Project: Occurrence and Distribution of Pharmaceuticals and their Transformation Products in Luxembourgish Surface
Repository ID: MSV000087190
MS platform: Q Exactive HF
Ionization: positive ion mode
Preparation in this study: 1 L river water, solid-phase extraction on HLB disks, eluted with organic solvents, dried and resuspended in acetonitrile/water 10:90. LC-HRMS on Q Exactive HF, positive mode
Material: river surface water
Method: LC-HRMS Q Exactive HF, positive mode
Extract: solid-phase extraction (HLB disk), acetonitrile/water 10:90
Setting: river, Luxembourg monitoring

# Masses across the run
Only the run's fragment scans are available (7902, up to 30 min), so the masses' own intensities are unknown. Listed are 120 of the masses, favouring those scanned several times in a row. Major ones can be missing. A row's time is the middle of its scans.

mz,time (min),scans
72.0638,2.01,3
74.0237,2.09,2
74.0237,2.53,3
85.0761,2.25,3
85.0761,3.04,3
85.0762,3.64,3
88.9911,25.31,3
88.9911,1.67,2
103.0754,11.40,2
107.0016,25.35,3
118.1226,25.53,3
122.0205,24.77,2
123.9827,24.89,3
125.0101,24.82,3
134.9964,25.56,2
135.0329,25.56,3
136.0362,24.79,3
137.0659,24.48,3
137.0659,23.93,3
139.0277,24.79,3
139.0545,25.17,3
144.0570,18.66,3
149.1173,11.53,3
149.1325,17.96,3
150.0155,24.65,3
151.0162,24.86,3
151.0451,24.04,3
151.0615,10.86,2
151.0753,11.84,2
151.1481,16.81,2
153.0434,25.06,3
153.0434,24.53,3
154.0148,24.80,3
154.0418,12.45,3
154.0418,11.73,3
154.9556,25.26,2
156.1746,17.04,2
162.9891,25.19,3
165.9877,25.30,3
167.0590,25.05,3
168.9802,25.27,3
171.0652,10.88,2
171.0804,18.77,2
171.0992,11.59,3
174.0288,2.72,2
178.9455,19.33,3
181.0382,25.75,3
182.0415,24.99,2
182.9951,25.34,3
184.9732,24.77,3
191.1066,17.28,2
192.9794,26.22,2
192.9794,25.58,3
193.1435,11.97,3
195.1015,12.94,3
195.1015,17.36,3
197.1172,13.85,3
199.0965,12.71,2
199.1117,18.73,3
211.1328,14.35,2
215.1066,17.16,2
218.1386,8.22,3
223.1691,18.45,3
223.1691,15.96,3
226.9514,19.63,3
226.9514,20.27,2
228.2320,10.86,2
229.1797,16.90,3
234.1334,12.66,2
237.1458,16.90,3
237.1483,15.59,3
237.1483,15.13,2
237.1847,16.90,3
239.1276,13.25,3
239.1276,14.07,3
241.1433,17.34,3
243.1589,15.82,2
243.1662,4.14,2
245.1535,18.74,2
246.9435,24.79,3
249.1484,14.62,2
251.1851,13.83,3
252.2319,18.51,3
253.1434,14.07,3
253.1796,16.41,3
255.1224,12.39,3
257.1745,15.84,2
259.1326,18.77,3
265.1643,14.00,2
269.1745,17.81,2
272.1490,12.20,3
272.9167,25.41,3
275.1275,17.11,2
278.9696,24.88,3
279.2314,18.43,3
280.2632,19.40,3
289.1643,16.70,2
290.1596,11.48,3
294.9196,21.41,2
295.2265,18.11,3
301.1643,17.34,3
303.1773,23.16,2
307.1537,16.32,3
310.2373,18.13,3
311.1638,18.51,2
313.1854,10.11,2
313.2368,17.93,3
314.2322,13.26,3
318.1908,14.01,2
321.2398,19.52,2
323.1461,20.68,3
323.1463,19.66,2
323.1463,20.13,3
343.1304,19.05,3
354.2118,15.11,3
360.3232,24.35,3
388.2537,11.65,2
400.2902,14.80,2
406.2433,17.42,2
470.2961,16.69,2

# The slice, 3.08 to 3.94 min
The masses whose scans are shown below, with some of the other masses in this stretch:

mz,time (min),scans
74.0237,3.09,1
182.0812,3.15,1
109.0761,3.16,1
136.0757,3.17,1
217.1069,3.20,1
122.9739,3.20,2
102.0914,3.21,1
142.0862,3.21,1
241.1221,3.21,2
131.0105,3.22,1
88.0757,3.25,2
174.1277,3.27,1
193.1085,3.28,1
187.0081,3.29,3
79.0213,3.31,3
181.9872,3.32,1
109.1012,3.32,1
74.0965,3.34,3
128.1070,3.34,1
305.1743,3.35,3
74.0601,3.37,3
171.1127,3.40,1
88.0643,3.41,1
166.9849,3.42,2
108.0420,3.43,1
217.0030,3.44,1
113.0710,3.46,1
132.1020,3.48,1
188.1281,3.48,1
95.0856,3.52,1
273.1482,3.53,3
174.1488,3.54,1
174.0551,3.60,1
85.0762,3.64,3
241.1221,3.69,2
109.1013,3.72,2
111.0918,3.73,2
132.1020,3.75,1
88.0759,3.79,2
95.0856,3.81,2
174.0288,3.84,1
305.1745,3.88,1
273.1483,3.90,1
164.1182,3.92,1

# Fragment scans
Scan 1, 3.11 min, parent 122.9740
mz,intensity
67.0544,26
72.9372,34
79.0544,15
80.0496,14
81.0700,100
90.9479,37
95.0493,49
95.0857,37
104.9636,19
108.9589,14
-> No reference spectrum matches. No confident formula. Neutral losses: H2O to 104.9636, CH4O to 90.9479.

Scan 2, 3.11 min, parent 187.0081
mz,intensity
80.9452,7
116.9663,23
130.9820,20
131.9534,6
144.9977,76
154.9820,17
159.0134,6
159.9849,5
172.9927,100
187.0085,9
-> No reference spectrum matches. No confident formula. Neutral losses: CH4O to 154.9820, C2H2O to 144.9977.

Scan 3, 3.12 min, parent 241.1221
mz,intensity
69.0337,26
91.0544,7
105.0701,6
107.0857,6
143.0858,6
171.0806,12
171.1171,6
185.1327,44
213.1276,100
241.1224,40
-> Assigned ions: 213.1276 C15H17O+, 185.1327 C14H17+. Composition C16H17O2+; not identified further. Confidence 1.00.

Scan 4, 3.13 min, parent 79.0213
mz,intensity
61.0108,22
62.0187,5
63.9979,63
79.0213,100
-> [M+H]+ of C2H6OS: Dimethyl sulfoxide, C[S+](C)[O-]. Confidence 0.90.
Candidates for C2H6OS [M+H]+, with the chance of each: Dimethyl sulfoxide, C[S+](C)[O-] 0.90; not listed 0.10

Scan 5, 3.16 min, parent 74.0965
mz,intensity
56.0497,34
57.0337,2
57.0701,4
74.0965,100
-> Best ion formula, uncertain: C4H12N+.

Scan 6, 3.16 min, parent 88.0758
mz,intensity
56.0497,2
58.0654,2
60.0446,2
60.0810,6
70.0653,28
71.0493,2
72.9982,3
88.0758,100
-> Assigned product ions: 70.0653 C4H8N+, 60.0810 C3H10N+, 58.0654 C3H8N+, 56.0497 C3H6N+. Composition C4H10NO+; not identified further. Confidence 1.00.

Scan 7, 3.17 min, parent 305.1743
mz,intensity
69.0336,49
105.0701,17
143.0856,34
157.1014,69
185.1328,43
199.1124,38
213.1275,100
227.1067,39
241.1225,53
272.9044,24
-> Assigned product ions: 241.1225 C16H17O2+, 213.1275 C15H17O+, 157.1014 C12H13+, 69.0336 C4H5O+. Composition C18H25O4+; not identified further. Confidence 0.99.

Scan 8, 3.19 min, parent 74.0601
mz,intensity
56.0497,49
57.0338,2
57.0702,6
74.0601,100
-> Fragment formulas: 57.0338 C3H5O+, 56.0497 C3H6N+. C3H8NO+; most likely C3H7NO as [M+H]+. No structure assigned. Confidence 0.92.
Candidates for C3H7NO [M+H]+, with the chance of each: Aminoacetone, CC(=O)CN 0.28; not listed 0.72

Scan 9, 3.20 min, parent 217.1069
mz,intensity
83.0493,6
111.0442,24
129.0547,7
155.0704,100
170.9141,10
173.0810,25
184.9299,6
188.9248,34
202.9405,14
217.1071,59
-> Fragments: 173.0810 C8H13O4+, 155.0704 C8H11O3+, 129.0547 C6H9O3+, 111.0442 C6H7O2+. C10H17O5+; most likely C10H16O5 as [M+H]+. No structure assigned. Confidence 0.79.
Candidates, with the chance of each: Lactone G (AA-DEG), O=C1CCCCC(=O)OCCOCCO1 as [M+H]+ 0.21; bis(2-hydroxyethyl) hexanedioate, O=C(CCCCC(=O)OCCO)OCCO as [M+H-H2O]+ 0.06; not listed 0.73

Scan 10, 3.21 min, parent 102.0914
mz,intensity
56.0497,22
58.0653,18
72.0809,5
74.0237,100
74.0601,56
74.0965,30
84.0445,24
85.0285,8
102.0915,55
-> Peaks explained: 74.0965 C4H12N+, 74.0601 C3H8NO+, 56.0497 C3H6N+. Composition C5H12NO+; not identified further. Confidence 1.00.

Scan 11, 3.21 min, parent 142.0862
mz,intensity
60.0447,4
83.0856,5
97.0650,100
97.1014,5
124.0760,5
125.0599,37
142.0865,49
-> Assigned ions: 125.0599 C7H9O2+, 124.0760 C7H10NO+, 97.0650 C6H9O+, 83.0856 C6H11+. Composition C7H12NO2+; not identified further. Confidence 1.00.

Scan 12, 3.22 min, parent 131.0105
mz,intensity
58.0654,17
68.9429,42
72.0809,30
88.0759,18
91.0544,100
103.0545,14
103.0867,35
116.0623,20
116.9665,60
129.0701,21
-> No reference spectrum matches. No confident formula.

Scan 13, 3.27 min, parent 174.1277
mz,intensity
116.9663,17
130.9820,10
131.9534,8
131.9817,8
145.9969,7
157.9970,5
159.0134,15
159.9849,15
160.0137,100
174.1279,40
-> Best ion formula, uncertain: C12H16N+. This ion alone may not settle the call. Some main peaks are unassigned, so the spectrum may be mixed.

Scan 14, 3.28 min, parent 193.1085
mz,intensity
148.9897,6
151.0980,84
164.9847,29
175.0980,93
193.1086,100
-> Assigned ions: 175.0980 C9H11N4+, 151.0980 C7H11N4+. C9H13N4O+; most likely C9H12N4O as [M+H]+. No structure assigned. Confidence 0.77.

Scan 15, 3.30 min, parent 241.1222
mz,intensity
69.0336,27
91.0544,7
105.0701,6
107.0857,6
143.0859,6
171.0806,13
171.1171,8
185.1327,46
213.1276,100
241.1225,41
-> Peaks explained: 213.1276 C15H17O+, 185.1327 C14H17+, 69.0336 C4H5O+. Composition C16H17O2+; not identified further. Confidence 1.00.

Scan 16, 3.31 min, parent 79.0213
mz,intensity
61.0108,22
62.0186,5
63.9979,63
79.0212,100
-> [M+H]+ of C2H6OS: Dimethyl sulfoxide, C[S+](C)[O-]. Confidence 0.90.
Candidates for C2H6OS [M+H]+, with the chance of each: Dimethyl sulfoxide, C[S+](C)[O-] 0.90; not listed 0.10

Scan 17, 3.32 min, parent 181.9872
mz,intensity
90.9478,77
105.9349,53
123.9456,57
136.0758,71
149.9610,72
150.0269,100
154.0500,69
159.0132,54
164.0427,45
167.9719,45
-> Likely inorganic or metal-containing ion. A better scan would help confirm this. Confidence 0.78.

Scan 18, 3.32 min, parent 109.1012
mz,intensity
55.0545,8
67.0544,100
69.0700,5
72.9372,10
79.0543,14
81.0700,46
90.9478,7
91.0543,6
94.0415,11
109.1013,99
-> Fragments: 81.0700 C6H9+, 79.0543 C6H7+, 67.0544 C5H7+. Composition C8H13+; not identified further. Confidence 1.00.

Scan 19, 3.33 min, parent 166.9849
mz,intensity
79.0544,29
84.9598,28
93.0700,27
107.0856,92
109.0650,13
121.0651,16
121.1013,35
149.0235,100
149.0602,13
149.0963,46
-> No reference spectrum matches. No confident formula.

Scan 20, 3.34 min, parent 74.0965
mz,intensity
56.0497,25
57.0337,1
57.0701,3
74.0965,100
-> Best ion formula, uncertain: C4H12N+.

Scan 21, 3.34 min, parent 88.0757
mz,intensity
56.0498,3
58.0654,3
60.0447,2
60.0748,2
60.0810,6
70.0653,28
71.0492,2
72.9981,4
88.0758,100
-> Fragment formulas: 70.0653 C4H8N+, 60.0810 C3H10N+, 58.0654 C3H8N+. Composition C4H10NO+; not identified further. Confidence 1.00.

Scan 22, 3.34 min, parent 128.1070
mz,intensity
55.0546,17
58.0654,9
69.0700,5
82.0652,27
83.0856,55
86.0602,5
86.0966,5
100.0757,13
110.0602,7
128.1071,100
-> Fragments: 100.0757 C5H10NO+, 83.0856 C6H11+, 82.0652 C5H8N+, 55.0546 C4H7+. Composition C7H14NO+; not identified further. Confidence 1.00.
Candidates for C7H13NO [M+H]+, with the chance of each: N-Cyclohexylformamide, O=CNC1CCCCC1 0.21; not listed 0.79

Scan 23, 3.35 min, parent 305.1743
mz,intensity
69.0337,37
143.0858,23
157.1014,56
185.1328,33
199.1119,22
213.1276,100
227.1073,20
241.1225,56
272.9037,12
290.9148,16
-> Assigned ions: 241.1225 C16H17O2+, 213.1276 C15H17O+, 185.1328 C14H17+, 157.1014 C12H13+, 143.0858 C11H11+, 69.0337 C4H5O+. Composition C18H25O4+; not identified further. Confidence 0.99.

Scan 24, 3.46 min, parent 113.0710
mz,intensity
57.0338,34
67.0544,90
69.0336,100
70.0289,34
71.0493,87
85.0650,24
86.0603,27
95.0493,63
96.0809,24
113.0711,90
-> Assigned product ions: 86.0603 C4H8NO+, 71.0493 C4H7O+, 70.0289 C3H4NO+, 69.0336 C4H5O+, 57.0338 C3H5O+. Composition C5H9N2O+; not identified further. Confidence 0.97.

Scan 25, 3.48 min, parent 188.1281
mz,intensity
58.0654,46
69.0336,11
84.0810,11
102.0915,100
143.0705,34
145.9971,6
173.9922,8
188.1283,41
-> Fragment formulas: 143.0705 C7H11O3+, 102.0915 C5H12NO+, 84.0810 C5H10N+, 69.0336 C4H5O+, 58.0654 C3H8N+. C9H18NO3+; most likely C9H17NO3 as [M+H]+. No structure assigned. Confidence 0.97.

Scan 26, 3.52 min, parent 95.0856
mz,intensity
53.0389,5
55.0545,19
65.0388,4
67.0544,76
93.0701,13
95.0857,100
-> Assigned ions: 67.0544 C5H7+, 55.0545 C4H7+. Composition C7H11+; not identified further. Confidence 1.00.

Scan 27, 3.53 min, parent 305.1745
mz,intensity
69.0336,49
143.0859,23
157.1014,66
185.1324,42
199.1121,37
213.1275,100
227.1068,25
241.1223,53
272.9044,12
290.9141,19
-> Fragments: 241.1223 C16H17O2+, 213.1275 C15H17O+, 157.1014 C12H13+, 69.0336 C4H5O+. Composition C18H25O4+; not identified further. Confidence 0.99.

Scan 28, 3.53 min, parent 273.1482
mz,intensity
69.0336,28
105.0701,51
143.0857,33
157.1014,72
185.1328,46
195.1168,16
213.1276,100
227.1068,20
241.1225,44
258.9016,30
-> Peaks explained: 213.1276 C15H17O+, 157.1014 C12H13+. Best ion formula, uncertain: C17H21O3+. Confidence 0.80.

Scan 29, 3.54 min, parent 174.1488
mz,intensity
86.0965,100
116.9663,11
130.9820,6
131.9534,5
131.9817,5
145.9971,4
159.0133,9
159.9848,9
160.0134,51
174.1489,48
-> C9H20NO2+; most likely C9H19NO2 as [M+H]+. No structure assigned. Confidence 0.93.

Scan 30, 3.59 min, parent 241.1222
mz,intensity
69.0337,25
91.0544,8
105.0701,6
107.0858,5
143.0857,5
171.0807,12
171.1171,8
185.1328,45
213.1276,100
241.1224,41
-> Fragments: 213.1276 C15H17O+, 185.1328 C14H17+, 69.0337 C4H5O+. Composition C16H17O2+; not identified further. Confidence 1.00.

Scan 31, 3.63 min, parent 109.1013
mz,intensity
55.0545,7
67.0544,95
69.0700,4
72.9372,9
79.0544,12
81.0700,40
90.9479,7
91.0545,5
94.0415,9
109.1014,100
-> Fragments: 81.0700 C6H9+, 67.0544 C5H7+. Composition C8H13+; not identified further. Confidence 1.00.

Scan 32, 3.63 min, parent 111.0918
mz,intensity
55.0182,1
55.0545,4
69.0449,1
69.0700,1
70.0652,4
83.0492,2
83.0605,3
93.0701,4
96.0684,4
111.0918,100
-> Fragments: 83.0605 C4H7N2+, 70.0652 C4H8N+, 55.0545 C4H7+. Composition C6H11N2+; not identified further. Confidence 1.00.

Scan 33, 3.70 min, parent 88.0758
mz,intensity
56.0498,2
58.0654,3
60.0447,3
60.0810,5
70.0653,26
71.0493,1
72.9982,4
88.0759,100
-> Assigned ions: 71.0493 C4H7O+, 70.0653 C4H8N+, 60.0810 C3H10N+, 60.0447 C2H6NO+, 58.0654 C3H8N+, 56.0498 C3H6N+. C4H10NO+; most likely C4H9NO as [M+H]+. No structure assigned. Confidence 1.00.
Candidates for C4H9NO [M+H]+, with the chance of each: 2-(1-Aziridinyl)ethanol, OCCN1CC1 0.16; butanal oxime, CCCC=NO 0.03; N-propylformamide, CCCNC=O 0.03; not listed 0.78

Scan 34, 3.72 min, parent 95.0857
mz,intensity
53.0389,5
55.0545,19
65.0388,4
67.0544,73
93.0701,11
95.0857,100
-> Peaks explained: 67.0544 C5H7+, 65.0388 C5H5+, 55.0545 C4H7+, 53.0389 C4H5+. Composition C7H11+; not identified further. Confidence 1.00.

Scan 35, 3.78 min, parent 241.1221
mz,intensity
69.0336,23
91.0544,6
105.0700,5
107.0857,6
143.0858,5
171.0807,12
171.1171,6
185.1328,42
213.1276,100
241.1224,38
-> Fragments: 213.1276 C15H17O+, 185.1328 C14H17+, 171.1171 C13H15+, 171.0807 C12H11O+, 91.0544 C7H7+, 69.0336 C4H5O+. Composition C16H17O2+; not identified further. Confidence 1.00.

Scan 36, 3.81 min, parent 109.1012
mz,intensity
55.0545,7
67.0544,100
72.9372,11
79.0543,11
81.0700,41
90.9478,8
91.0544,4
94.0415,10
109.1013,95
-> Assigned ions: 81.0700 C6H9+, 79.0543 C6H7+, 67.0544 C5H7+. Composition C8H13+; not identified further. Confidence 1.00.

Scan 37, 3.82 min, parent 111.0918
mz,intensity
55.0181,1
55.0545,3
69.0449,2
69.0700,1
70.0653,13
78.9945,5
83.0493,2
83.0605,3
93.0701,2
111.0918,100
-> Assigned ions: 83.0605 C4H7N2+, 70.0653 C4H8N+, 69.0700 C5H9+, 69.0449 C3H5N2+, 55.0545 C4H7+. Composition C6H11N2+; not identified further. Confidence 1.00.

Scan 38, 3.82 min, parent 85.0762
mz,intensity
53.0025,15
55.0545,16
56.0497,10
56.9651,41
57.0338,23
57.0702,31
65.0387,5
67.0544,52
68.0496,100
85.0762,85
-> Peaks explained: 68.0496 C4H6N+, 56.0497 C3H6N+. C4H9N2+; most likely C4H8N2 as [M+H]+. No structure assigned.

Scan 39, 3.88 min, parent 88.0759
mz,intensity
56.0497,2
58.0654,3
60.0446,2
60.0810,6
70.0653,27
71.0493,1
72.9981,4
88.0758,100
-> Fragments: 70.0653 C4H8N+, 60.0810 C3H10N+, 58.0654 C3H8N+. C4H10NO+; most likely C4H9NO as [M+H]+. No structure assigned. Confidence 0.92.
Candidates for C4H9NO [M+H]+, with the chance of each: 3-iminobutan-2-ol, CC(=N)C(C)O 0.07; 4-iminobutan-2-ol, CC(O)CC=N 0.07; 4-iminobutan-1-ol, N=CCCCO 0.05; not listed 0.81

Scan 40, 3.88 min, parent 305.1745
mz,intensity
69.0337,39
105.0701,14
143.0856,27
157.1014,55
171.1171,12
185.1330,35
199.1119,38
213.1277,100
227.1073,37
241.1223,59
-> Fragment formulas: 241.1223 C16H17O2+, 213.1277 C15H17O+, 157.1014 C12H13+, 69.0337 C4H5O+. Composition C18H25O4+; not identified further. Confidence 0.99.

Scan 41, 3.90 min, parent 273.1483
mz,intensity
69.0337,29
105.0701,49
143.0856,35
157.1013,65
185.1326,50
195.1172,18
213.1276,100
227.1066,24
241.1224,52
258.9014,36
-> Peaks explained: 241.1224 C16H17O2+, 213.1276 C15H17O+, 157.1013 C12H13+. Best ion formula, uncertain: C17H21O3+. Confidence 0.80.

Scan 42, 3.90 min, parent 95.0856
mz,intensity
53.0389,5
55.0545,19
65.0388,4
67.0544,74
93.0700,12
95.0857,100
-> Assigned product ions: 67.0544 C5H7+, 55.0545 C4H7+, 53.0389 C4H5+. Composition C7H11+; not identified further. Confidence 1.00.
Candidates for C7H12O [M+H-H2O]+, with the chance of each: 2E,4Z-Heptadien-1-ol, CCC=CC=CCO 0.11; not listed 0.89

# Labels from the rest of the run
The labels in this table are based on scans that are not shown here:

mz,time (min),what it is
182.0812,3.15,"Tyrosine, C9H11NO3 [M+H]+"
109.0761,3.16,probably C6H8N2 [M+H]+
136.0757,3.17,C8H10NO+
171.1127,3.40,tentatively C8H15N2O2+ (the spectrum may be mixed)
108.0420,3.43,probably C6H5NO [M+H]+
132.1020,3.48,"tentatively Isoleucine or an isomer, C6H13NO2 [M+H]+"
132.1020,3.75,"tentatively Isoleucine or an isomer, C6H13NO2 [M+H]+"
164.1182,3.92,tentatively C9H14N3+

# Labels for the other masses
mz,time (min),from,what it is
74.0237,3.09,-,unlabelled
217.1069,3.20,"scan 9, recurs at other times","probably C10H16O5 [M+H]+ (perhaps background, or a peak's tail)"
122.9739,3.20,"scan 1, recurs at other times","unlabelled (perhaps background, or a peak's tail)"
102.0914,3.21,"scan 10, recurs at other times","C5H12NO+ (perhaps background, or a peak's tail)"
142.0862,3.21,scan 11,C7H12NO2+
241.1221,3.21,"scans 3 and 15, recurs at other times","C16H17O2+ (perhaps background, or a peak's tail)"
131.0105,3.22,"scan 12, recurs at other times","unlabelled (perhaps background, or a peak's tail)"
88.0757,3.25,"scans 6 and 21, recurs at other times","C4H10NO+ (perhaps background, or a peak's tail)"
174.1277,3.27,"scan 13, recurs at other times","tentatively C12H16N+ (the spectrum may be mixed) (perhaps background, or a peak's tail)"
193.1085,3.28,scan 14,probably C9H12N4O [M+H]+
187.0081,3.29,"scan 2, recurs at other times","unlabelled (perhaps background, or a peak's tail)"
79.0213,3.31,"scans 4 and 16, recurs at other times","Dimethyl sulfoxide, C2H6OS [M+H]+, usually a lab contaminant (perhaps background, or a peak's tail)"
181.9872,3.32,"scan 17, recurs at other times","probably an inorganic or metal-containing ion (perhaps background, or a peak's tail)"
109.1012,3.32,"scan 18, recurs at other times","C8H13+ (perhaps background, or a peak's tail)"
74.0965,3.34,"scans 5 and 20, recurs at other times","tentatively C4H12N+ (perhaps background, or a peak's tail)"
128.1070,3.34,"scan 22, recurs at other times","C7H14NO+ (perhaps background, or a peak's tail)"
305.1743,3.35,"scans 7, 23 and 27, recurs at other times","C18H25O4+ (perhaps background, or a peak's tail)"
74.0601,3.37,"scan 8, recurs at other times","probably C3H7NO [M+H]+ (perhaps background, or a peak's tail)"
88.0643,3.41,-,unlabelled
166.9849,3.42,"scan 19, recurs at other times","unlabelled (perhaps background, or a peak's tail)"
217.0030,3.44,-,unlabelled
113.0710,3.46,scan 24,C5H9N2O+
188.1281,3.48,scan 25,probably C9H17NO3 [M+H]+
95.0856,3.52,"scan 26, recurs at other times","C7H11+ (perhaps background, or a peak's tail)"
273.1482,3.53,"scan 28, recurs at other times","tentatively C17H21O3+ (perhaps background, or a peak's tail)"
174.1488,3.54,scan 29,probably C9H19NO2 [M+H]+
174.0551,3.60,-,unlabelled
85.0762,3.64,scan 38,probably C4H8N2 [M+H]+
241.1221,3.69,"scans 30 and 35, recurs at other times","C16H17O2+ (perhaps background, or a peak's tail)"
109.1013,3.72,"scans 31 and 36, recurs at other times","C8H13+ (perhaps background, or a peak's tail)"
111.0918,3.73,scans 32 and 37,C6H11N2+
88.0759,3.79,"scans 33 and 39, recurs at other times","probably C4H9NO [M+H]+ (perhaps background, or a peak's tail)"
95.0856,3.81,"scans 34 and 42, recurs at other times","C7H11+ (perhaps background, or a peak's tail)"
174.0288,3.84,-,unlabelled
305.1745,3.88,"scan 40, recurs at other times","C18H25O4+ (perhaps background, or a peak's tail)"
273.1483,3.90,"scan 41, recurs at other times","tentatively C17H21O3+ (perhaps background, or a peak's tail)"